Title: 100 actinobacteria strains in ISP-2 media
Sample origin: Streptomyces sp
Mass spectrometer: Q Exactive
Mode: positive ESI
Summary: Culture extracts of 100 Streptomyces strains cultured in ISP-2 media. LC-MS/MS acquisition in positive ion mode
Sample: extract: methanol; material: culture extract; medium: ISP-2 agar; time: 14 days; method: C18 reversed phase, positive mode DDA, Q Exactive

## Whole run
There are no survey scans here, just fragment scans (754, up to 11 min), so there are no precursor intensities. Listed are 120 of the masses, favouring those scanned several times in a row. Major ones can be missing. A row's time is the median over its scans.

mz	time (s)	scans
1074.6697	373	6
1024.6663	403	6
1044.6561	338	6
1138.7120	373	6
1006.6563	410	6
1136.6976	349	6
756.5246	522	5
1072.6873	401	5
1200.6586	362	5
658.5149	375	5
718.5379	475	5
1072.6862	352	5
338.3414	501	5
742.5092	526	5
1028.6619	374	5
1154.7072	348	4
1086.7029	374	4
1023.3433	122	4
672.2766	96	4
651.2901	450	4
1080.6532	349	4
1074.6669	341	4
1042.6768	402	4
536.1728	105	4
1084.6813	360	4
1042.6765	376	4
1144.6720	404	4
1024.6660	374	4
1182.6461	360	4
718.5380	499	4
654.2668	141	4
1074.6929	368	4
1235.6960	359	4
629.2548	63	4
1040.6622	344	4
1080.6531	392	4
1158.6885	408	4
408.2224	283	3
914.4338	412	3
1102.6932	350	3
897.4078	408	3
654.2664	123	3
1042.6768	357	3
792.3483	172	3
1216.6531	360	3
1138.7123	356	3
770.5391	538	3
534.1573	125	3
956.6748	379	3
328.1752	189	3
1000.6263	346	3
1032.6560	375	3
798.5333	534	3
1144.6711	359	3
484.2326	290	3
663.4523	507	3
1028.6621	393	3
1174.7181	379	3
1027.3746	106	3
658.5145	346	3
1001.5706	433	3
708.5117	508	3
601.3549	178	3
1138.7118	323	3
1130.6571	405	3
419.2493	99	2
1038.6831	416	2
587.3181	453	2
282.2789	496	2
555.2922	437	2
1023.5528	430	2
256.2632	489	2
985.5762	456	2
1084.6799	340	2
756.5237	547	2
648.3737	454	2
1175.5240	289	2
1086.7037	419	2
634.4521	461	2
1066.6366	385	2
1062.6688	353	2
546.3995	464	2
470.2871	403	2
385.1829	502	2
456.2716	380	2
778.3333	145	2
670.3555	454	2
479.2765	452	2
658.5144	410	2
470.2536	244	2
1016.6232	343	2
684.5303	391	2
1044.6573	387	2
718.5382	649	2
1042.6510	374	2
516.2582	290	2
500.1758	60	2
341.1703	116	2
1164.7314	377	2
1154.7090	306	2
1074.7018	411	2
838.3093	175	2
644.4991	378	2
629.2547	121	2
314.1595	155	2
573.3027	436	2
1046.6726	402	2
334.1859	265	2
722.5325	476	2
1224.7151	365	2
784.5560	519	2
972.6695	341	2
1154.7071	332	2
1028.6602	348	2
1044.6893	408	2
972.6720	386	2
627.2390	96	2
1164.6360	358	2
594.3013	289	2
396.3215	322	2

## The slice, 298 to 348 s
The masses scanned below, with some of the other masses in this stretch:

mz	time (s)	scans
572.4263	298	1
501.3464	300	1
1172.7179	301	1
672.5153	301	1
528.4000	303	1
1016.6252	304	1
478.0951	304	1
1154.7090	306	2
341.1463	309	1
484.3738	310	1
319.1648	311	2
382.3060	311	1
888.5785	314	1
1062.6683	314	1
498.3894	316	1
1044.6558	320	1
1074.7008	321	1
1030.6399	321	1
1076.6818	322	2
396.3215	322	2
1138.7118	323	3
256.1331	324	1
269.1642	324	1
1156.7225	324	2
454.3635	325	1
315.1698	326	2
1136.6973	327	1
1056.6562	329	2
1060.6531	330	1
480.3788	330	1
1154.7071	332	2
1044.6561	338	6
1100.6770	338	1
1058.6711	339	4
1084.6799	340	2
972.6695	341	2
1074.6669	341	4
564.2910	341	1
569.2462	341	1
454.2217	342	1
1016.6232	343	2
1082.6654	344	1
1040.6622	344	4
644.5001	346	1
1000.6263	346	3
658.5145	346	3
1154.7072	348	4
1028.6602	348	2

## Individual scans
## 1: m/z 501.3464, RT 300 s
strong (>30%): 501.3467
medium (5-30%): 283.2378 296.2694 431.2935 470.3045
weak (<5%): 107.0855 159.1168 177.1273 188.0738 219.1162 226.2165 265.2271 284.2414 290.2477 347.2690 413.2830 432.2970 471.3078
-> Losses from the precursor: CH5N to 470.3045. Fragments with one fitting formula: 159.1168 C12H15+, 107.0855 C8H11+.

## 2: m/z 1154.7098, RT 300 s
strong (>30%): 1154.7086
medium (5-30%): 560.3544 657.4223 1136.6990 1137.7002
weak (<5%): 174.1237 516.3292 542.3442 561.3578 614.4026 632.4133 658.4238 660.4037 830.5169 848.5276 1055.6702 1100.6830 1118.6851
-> Likely formula C63H99N3O16 ([M+H]+, ion C63H100N3O16+). (p = 0.72).
Assigned peaks:
- 174.1237 = C7H16N3O2+
- 1055.6702 = C60H95O15+ loss of C3H5N3O
- 1118.6851 = C63H96N3O14+ loss of 2 H2O
- 1136.6990 = C63H98N3O15+ loss of H2O
- 1154.7086 = C63H100N3O16+ (precursor)

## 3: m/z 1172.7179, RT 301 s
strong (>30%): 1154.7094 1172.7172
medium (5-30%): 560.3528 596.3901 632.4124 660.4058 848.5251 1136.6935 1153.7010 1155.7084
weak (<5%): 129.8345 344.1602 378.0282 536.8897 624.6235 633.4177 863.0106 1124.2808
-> Tentative composition C63H102N3O17+. Another ion of the same compound would help confirm this. (p = 0.65).
Assigned peaks:
- 344.1602 = C18H22N3O4+
- 660.4058 = C32H58N3O11+
- 848.5251 = C45H74N3O12+
- 1136.6935 = C63H98N3O15+ loss of 2 H2O
- 1153.7010 = C63H99N3O16+•
- 1154.7094 = C63H100N3O16+ loss of H2O
- 1172.7172 = C63H102N3O17+ (precursor)

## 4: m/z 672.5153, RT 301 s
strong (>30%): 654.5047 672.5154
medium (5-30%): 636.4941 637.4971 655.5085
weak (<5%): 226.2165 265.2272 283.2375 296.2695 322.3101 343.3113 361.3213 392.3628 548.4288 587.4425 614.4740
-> Losses from the precursor: H2O to 654.5047, 2 H2O to 636.4941.

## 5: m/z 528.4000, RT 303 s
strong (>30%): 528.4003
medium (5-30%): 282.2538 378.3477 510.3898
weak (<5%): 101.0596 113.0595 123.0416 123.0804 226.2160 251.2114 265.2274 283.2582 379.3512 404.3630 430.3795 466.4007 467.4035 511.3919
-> Likely formula C28H53N3O6 ([M+H]+, ion C28H54N3O6+). (p = 0.75).
Assigned peaks:
- 101.0596 = C5H9O2+
- 113.0595 = C6H9O2+
- 123.0804 = C8H11O+
- 226.2160 = C14H28NO+
- 251.2114 = C15H27N2O+
- 265.2274 = C16H29N2O+
- 282.2538 = C16H32N3O+
- 378.3477 = C23H44N3O+
- 404.3630 = C25H46N3O+
- 430.3795 = C27H48N3O+
- 466.4007 = C27H52N3O3+ loss of CH2O3
- 510.3898 = C28H52N3O5+ loss of H2O
- 528.4003 = C28H54N3O6+ (precursor)

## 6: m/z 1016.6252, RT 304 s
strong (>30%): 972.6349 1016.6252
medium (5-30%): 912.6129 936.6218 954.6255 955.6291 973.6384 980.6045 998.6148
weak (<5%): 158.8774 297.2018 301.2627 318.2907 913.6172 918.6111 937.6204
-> Likely formula C51H89N3O17 ([M+H]+, ion C51H90N3O17+). (p = 0.80). Likely class: Macrolides and analogues.
Assigned peaks:
- 301.2627 = C20H33N2+
- 912.6129 = C48H86N3O13+
- 954.6255 = C50H88N3O14+ loss of CH2O3
- 972.6349 = C50H90N3O15+ loss of CO2
- 980.6045 = C51H86N3O15+ loss of 2 H2O
- 998.6148 = C51H88N3O16+ loss of H2O
- 1016.6252 = C51H90N3O17+ (precursor)

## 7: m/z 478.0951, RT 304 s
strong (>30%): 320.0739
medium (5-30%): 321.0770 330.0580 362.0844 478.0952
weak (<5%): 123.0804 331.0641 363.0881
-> Ranked ion formulas (unconfirmed): C25H20NO7S+ 0.58. Top candidate: [M+H]+ of C25H19NO7S. Under C25H20NO7S+: assigned product ions: 362.0844 C21H16NO3S+, 330.0580 C20H12NO2S+, 320.0739 C19H14NO2S+.

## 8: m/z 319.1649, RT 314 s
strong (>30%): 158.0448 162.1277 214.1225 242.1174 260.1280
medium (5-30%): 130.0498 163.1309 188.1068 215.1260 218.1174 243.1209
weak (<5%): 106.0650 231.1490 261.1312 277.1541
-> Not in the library, but it fragments like a known compound (CC(=O)NC(CC(=O)c1ccccc1N)C(=O)O) offset by +68.0626 = +C5H8. 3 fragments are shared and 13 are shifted. Formula C17H22N2O4, [M+H]+. Treat the relationship as a lead only.
Assigned peaks:
- 130.0498 = C5H8NO3+
- 158.0448 = C6H8NO4+
- 162.1277 = C11H16N+
- 188.1068 = C12H14NO+
- 214.1225 = C14H16NO+
- 218.1174 = C13H16NO2+
- 231.1490 = C14H19N2O+ loss of C3H4O3
- 242.1174 = C15H16NO2+ loss of C2H7NO2
- 260.1280 = C15H18NO3+ loss of C2H5NO
- 277.1541 = C15H21N2O3+ loss of C2H2O

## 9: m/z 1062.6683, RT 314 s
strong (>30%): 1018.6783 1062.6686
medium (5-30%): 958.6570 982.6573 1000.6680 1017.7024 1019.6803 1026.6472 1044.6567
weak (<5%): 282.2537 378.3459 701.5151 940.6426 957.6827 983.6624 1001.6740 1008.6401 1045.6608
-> Tentative composition C53H96N3O18+. Another ion of the same compound would help confirm this. (p = 0.90).
Assigned peaks:
- 958.6570 = C50H92N3O14+
- 982.6573 = C52H92N3O14+ loss of CH4O4
- 1000.6680 = C52H94N3O15+ loss of CH2O3
- 1018.6783 = C52H96N3O16+ loss of CO2
- 1026.6472 = C53H92N3O16+ loss of 2 H2O
- 1044.6567 = C53H94N3O17+ loss of H2O
- 1062.6686 = C53H96N3O18+ (precursor)

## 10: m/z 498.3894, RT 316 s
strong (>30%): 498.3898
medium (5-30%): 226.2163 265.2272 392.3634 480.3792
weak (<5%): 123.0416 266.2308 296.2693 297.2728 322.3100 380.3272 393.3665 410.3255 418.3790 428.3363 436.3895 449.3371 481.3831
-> Tentative composition C27H52N3O5+. (p = 0.81).
Assigned peaks:
- 226.2163 = C14H28NO+
- 265.2272 = C16H29N2O+
- 296.2693 = C17H34N3O+
- 322.3100 = C21H40NO+
- 380.3272 = C22H42N3O2+
- 392.3634 = C24H46N3O+
- 410.3255 = C24H44NO4+ loss of C3H8N2O
- 418.3790 = C26H48N3O+ loss of CH4O4
- 428.3363 = C24H46NO5+ loss of C3H6N2
- 436.3895 = C26H50N3O2+ loss of CH2O3
- 449.3371 = C26H45N2O4+
- 480.3792 = C27H50N3O4+ loss of H2O
- 498.3898 = C27H52N3O5+ (precursor)

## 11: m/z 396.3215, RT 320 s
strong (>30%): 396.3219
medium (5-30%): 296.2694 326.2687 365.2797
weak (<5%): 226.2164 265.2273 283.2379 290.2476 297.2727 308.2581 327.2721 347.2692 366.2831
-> Likely formula C22H41N3O3 ([M+H]+, ion C22H42N3O3+). (p = 0.75).
Assigned peaks:
- 226.2164 = C14H28NO+
- 265.2273 = C16H29N2O+
- 283.2379 = C16H31N2O2+
- 290.2476 = C19H32NO+
- 296.2694 = C17H34N3O+
- 308.2581 = C19H34NO2+ loss of C3H8N2O
- 326.2687 = C19H36NO3+ loss of C3H6N2
- 347.2692 = C21H35N2O2+
- 365.2797 = C21H37N2O3+ loss of CH5N
- 396.3219 = C22H42N3O3+ (precursor)

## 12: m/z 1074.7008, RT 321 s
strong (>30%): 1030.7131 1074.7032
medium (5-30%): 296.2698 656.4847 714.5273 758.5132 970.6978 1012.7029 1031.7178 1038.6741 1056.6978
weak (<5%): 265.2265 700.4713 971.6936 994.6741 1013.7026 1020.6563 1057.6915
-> Tentative composition C52H92N13O11+. (p = 0.51).
Assigned peaks:
- 265.2265 = C16H29N2O+
- 296.2698 = C17H34N3O+
- 994.6741 = C47H88N13O10+ loss of C5H4O
- 1012.7029 = C51H90N13O8+ loss of CH2O3
- 1020.6563 = C48H86N13O11+ loss of C4H6
- 1030.7131 = C51H92N13O9+ loss of CO2
- 1056.6978 = C52H90N13O10+ loss of H2O
- 1074.7032 = C52H92N13O11+ (precursor)

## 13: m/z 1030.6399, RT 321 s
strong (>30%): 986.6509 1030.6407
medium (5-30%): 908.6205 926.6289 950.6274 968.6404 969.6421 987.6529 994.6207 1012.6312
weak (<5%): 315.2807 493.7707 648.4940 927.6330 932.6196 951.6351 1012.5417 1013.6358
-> Losses from the precursor: H2O to 1012.6312, 2 H2O to 994.6207, CO2 to 986.6509.

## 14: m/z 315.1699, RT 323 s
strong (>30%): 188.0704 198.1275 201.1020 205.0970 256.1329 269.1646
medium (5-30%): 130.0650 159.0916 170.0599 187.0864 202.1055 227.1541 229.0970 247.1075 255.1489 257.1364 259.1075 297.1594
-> Likely formula C18H22N2O3 ([M+H]+, ion C18H23N2O3+). (p = 1.00).
Assigned peaks:
- 130.0650 = C9H8N+
- 159.0916 = C10H11N2+
- 170.0599 = C11H8NO+
- 187.0864 = C11H11N2O+
- 188.0704 = C11H10NO2+
- 198.1275 = C14H16N+
- 201.1020 = C12H13N2O+
- 205.0970 = C11H13N2O2+
- 227.1541 = C15H19N2+ loss of C3H4O3
- 229.0970 = C13H13N2O2+ loss of C5H10O
- 247.1075 = C13H15N2O3+ loss of C5H8
- 255.1489 = C16H19N2O+ loss of C2H4O2
- 256.1329 = C16H18NO2+ loss of C2H5NO
- 259.1075 = C14H15N2O3+ loss of C4H8
- 269.1646 = C17H21N2O+ loss of CH2O2
- 297.1594 = C18H21N2O2+ loss of H2O
Possible structures for C18H22N2O3 [M+H]+ (probability):
- Ac-r-N-DMAT, C=CC(C)(C)n1cc(CC(NC(C)=O)C(=O)O)c2ccccc21 0.27
- not listed 0.73

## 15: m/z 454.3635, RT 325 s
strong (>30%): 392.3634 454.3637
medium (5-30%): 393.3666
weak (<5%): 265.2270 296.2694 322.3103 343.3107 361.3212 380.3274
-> Ranked ion formulas (unconfirmed): C25H48N3O4+ 0.40.

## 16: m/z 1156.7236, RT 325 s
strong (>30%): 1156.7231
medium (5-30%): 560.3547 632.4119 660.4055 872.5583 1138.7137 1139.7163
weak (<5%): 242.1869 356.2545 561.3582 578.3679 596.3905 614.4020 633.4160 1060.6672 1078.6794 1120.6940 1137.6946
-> Tentative composition C63H100N3O16+. The selected precursor is its M+2 isotope peak.

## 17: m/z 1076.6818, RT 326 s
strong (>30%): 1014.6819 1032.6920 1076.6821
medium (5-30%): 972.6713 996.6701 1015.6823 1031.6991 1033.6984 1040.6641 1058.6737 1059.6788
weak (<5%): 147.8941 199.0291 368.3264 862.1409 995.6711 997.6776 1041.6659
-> Tentative composition C54H98N3O18+. (p = 0.61).
Assigned peaks:
- 972.6713 = C51H94N3O14+
- 996.6701 = C53H94N3O14+ loss of CH4O4
- 1014.6819 = C53H96N3O15+ loss of CH2O3
- 1032.6920 = C53H98N3O16+ loss of CO2
- 1040.6641 = C54H94N3O16+ loss of 2 H2O
- 1058.6737 = C54H96N3O17+ loss of H2O
- 1076.6821 = C54H98N3O18+ (precursor)

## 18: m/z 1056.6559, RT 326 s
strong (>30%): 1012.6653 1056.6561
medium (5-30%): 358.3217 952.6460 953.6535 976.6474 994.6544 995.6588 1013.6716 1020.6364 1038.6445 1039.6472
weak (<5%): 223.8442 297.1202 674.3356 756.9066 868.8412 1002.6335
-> Likely formula C54H93N3O17 ([M+H]+, ion C54H94N3O17+). (p = 0.97). Likely class: Macrolides and analogues.
Assigned peaks:
- 358.3217 = C23H40N3+
- 952.6460 = C51H90N3O13+
- 976.6474 = C53H90N3O13+ loss of CH4O4
- 994.6544 = C53H92N3O14+ loss of CH2O3
- 1012.6653 = C53H94N3O15+ loss of CO2
- 1020.6364 = C54H90N3O15+ loss of 2 H2O
- 1038.6445 = C54H92N3O16+ loss of H2O
- 1056.6561 = C54H94N3O17+ (precursor)
Possible structures for C54H93N3O17 [M+H]+ (probability):
- TMC 34, CNC(=N)NCCCC=CCCC=C(C)CC(C)C1OC(=O)C=CC(C)C(O)CC(O)C(C)C(O)CCC(C)C(O)CC2(O)OC(CC(OC(=O)CC(=O)O)CC(O)CC(O)C(C)C(O)C=CC1C)CC(O)C2O 0.52
- not listed 0.48

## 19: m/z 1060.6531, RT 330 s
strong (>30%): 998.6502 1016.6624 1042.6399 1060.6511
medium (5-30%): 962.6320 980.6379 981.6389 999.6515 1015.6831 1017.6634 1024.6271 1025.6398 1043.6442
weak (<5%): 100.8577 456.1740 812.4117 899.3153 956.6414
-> Losses from the precursor: H2O to 1042.6399, CO2 to 1016.6624.

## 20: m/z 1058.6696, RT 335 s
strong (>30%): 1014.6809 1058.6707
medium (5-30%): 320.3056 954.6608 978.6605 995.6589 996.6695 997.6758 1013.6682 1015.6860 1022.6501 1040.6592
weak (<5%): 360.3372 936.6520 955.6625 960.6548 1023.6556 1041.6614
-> [M+H]+ of C54H95N3O17; probably Niphithricin A, Copiamycin, CNC(=N)NCCCC=CCCCC(C)CC(C)C1OC(=O)C=CC(C)C(O)CC(O)C(C)C(O)CCC(C)C(O)CC2(O)OC(CC(OC(=O)CC(=O)O)CC(O)CC(O)C(C)C(O)C=CC1C)CC(O)C2O or a near isomer. (p = 0.76). Likely class: Macrolides and analogues.
Assigned peaks:
- 320.3056 = C20H38N3+
- 954.6608 = C51H92N3O13+
- 978.6605 = C53H92N3O13+ loss of CH4O4
- 996.6695 = C53H94N3O14+ loss of CH2O3
- 1014.6809 = C53H96N3O15+ loss of CO2
- 1022.6501 = C54H92N3O15+ loss of 2 H2O
- 1040.6592 = C54H94N3O16+ loss of H2O
- 1058.6707 = C54H96N3O17+ (precursor)
Possible structures for C54H95N3O17 [M+H]+ (probability):
- Niphithricin A, Copiamycin, CNC(=N)NCCCC=CCCCC(C)CC(C)C1OC(=O)C=CC(C)C(O)CC(O)C(C)C(O)CCC(C)C(O)CC2(O)OC(CC(OC(=O)CC(=O)O)CC(O)CC(O)C(C)C(O)C=CC1C)CC(O)C2O 0.36
- not listed 0.64

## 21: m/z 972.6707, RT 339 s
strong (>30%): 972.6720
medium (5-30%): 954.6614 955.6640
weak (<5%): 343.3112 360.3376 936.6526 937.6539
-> Likely formula C51H93N3O14 ([M+H]+, ion C51H94N3O14+). (p = 0.85).
Assigned peaks:
- 936.6526 = C51H90N3O12+ loss of 2 H2O
- 954.6614 = C51H92N3O13+ loss of H2O
- 972.6720 = C51H94N3O14+ (precursor)
Possible structures for C51H93N3O14 [M+H]+ (probability):
- CNC(=N)NCCCC=CCCCC(C)CC(C)C1OC(=O)C=CC(C)C(O)CC(O)C(C)C(O)CCC(C)C(O)CC2(O)OC(CC(O)CC(O)CC(O)C(C)C(O)C=CC1C)CC(O)C2O 0.11
- not listed 0.89

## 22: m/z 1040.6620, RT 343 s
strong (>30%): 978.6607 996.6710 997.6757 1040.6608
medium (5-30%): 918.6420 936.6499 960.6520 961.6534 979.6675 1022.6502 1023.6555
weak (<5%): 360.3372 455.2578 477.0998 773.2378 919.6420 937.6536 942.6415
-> Tentative composition C52H95N3NaO16+. Another ion of the same compound would help confirm this. (p = 0.80).
Assigned peaks:
- 960.6520 = C51H91N3NaO12+ loss of CH4O4
- 978.6607 = C51H93N3NaO13+ loss of CH2O3
- 996.6710 = C51H95N3NaO14+ loss of CO2
- 1022.6502 = C52H93N3NaO15+ loss of H2O
- 1040.6608 = C52H95N3NaO16+ (precursor)

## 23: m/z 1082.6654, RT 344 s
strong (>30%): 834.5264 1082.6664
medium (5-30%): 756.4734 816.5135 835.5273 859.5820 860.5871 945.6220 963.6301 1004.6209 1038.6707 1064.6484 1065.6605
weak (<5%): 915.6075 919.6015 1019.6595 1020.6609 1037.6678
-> [M+Na]+ of C54H95N3O17; a weak lead is Niphithricin A, Copiamycin, CNC(=N)NCCCC=CCCCC(C)CC(C)C1OC(=O)C=CC(C)C(O)CC(O)C(C)C(O)CCC(C)C(O)CC2(O)OC(CC(OC(=O)CC(=O)O)CC(O)CC(O)C(C)C(O)C=CC1C)CC(O)C2O or something close to it. The selected precursor is its M+2 isotope peak. (p = 0.52)

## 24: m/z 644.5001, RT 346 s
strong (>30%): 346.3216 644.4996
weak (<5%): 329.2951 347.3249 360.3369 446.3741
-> Ranked ion formulas (unconfirmed): C38H66N3O5+ 0.31.

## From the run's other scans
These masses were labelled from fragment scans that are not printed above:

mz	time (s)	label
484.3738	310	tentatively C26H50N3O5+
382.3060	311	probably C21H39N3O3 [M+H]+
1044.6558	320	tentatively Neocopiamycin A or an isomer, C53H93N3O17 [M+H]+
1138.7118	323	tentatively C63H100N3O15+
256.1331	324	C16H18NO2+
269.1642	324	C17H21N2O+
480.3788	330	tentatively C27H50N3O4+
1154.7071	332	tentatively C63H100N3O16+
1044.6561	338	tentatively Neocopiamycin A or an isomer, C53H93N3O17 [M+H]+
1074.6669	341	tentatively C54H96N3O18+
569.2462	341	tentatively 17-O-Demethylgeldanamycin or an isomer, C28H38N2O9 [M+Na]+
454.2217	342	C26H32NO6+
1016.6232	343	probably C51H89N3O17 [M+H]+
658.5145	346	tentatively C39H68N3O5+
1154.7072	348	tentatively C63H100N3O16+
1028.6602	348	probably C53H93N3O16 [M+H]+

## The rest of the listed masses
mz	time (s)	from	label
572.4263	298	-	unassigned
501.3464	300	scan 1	unassigned
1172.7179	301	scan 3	tentatively C63H102N3O17+
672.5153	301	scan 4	unassigned
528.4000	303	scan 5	probably C28H53N3O6 [M+H]+
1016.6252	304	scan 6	probably C51H89N3O17 [M+H]+
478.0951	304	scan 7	unassigned
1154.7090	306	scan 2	probably C63H99N3O16 [M+H]+
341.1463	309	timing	probably [M+Na]+ of the molecule that gives 319.1648 (C17H22N2O4)
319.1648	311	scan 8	probably C17H22N2O4 [M+H]+
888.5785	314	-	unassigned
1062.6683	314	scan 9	tentatively C53H96N3O18+
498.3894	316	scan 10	tentatively C27H52N3O5+
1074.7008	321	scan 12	tentatively C52H92N13O11+
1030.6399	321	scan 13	unassigned
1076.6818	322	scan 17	tentatively C54H98N3O18+
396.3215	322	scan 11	probably C22H41N3O3 [M+H]+
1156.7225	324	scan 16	perhaps an isotope peak of C63H100N3O16+
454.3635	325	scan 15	unassigned
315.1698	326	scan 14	probably C18H22N2O3 [M+H]+
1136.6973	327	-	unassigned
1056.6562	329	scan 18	probably C54H93N3O17 [M+H]+
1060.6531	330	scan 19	unassigned
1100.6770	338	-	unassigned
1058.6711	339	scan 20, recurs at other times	likely Niphithricin A, Copiamycin or an isomer, C54H95N3O17 [M+H]+ (perhaps background, or a peak's tail)
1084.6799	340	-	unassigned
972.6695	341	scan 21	probably C51H93N3O14 [M+H]+
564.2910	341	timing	probably [M+NH4]+ of the molecule that gives 569.2462 (tentatively 17-O-Demethylgeldanamycin or an isomer)
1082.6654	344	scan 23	perhaps an isotope peak of C54H95N3NaO17+
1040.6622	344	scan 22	tentatively C52H95N3NaO16+
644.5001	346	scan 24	unassigned
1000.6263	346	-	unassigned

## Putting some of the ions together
- At 311 s, 2 masses probably come from one molecule, C17H22N2O4: 319.1648 [M+H]+ and 341.1463 [M+Na]+.
- At 341 s, 2 masses probably come from one molecule, tentatively 17-O-Demethylgeldanamycin or an isomer (C28H38N2O9): 569.2462 [M+Na]+ and 564.2910 [M+NH4]+.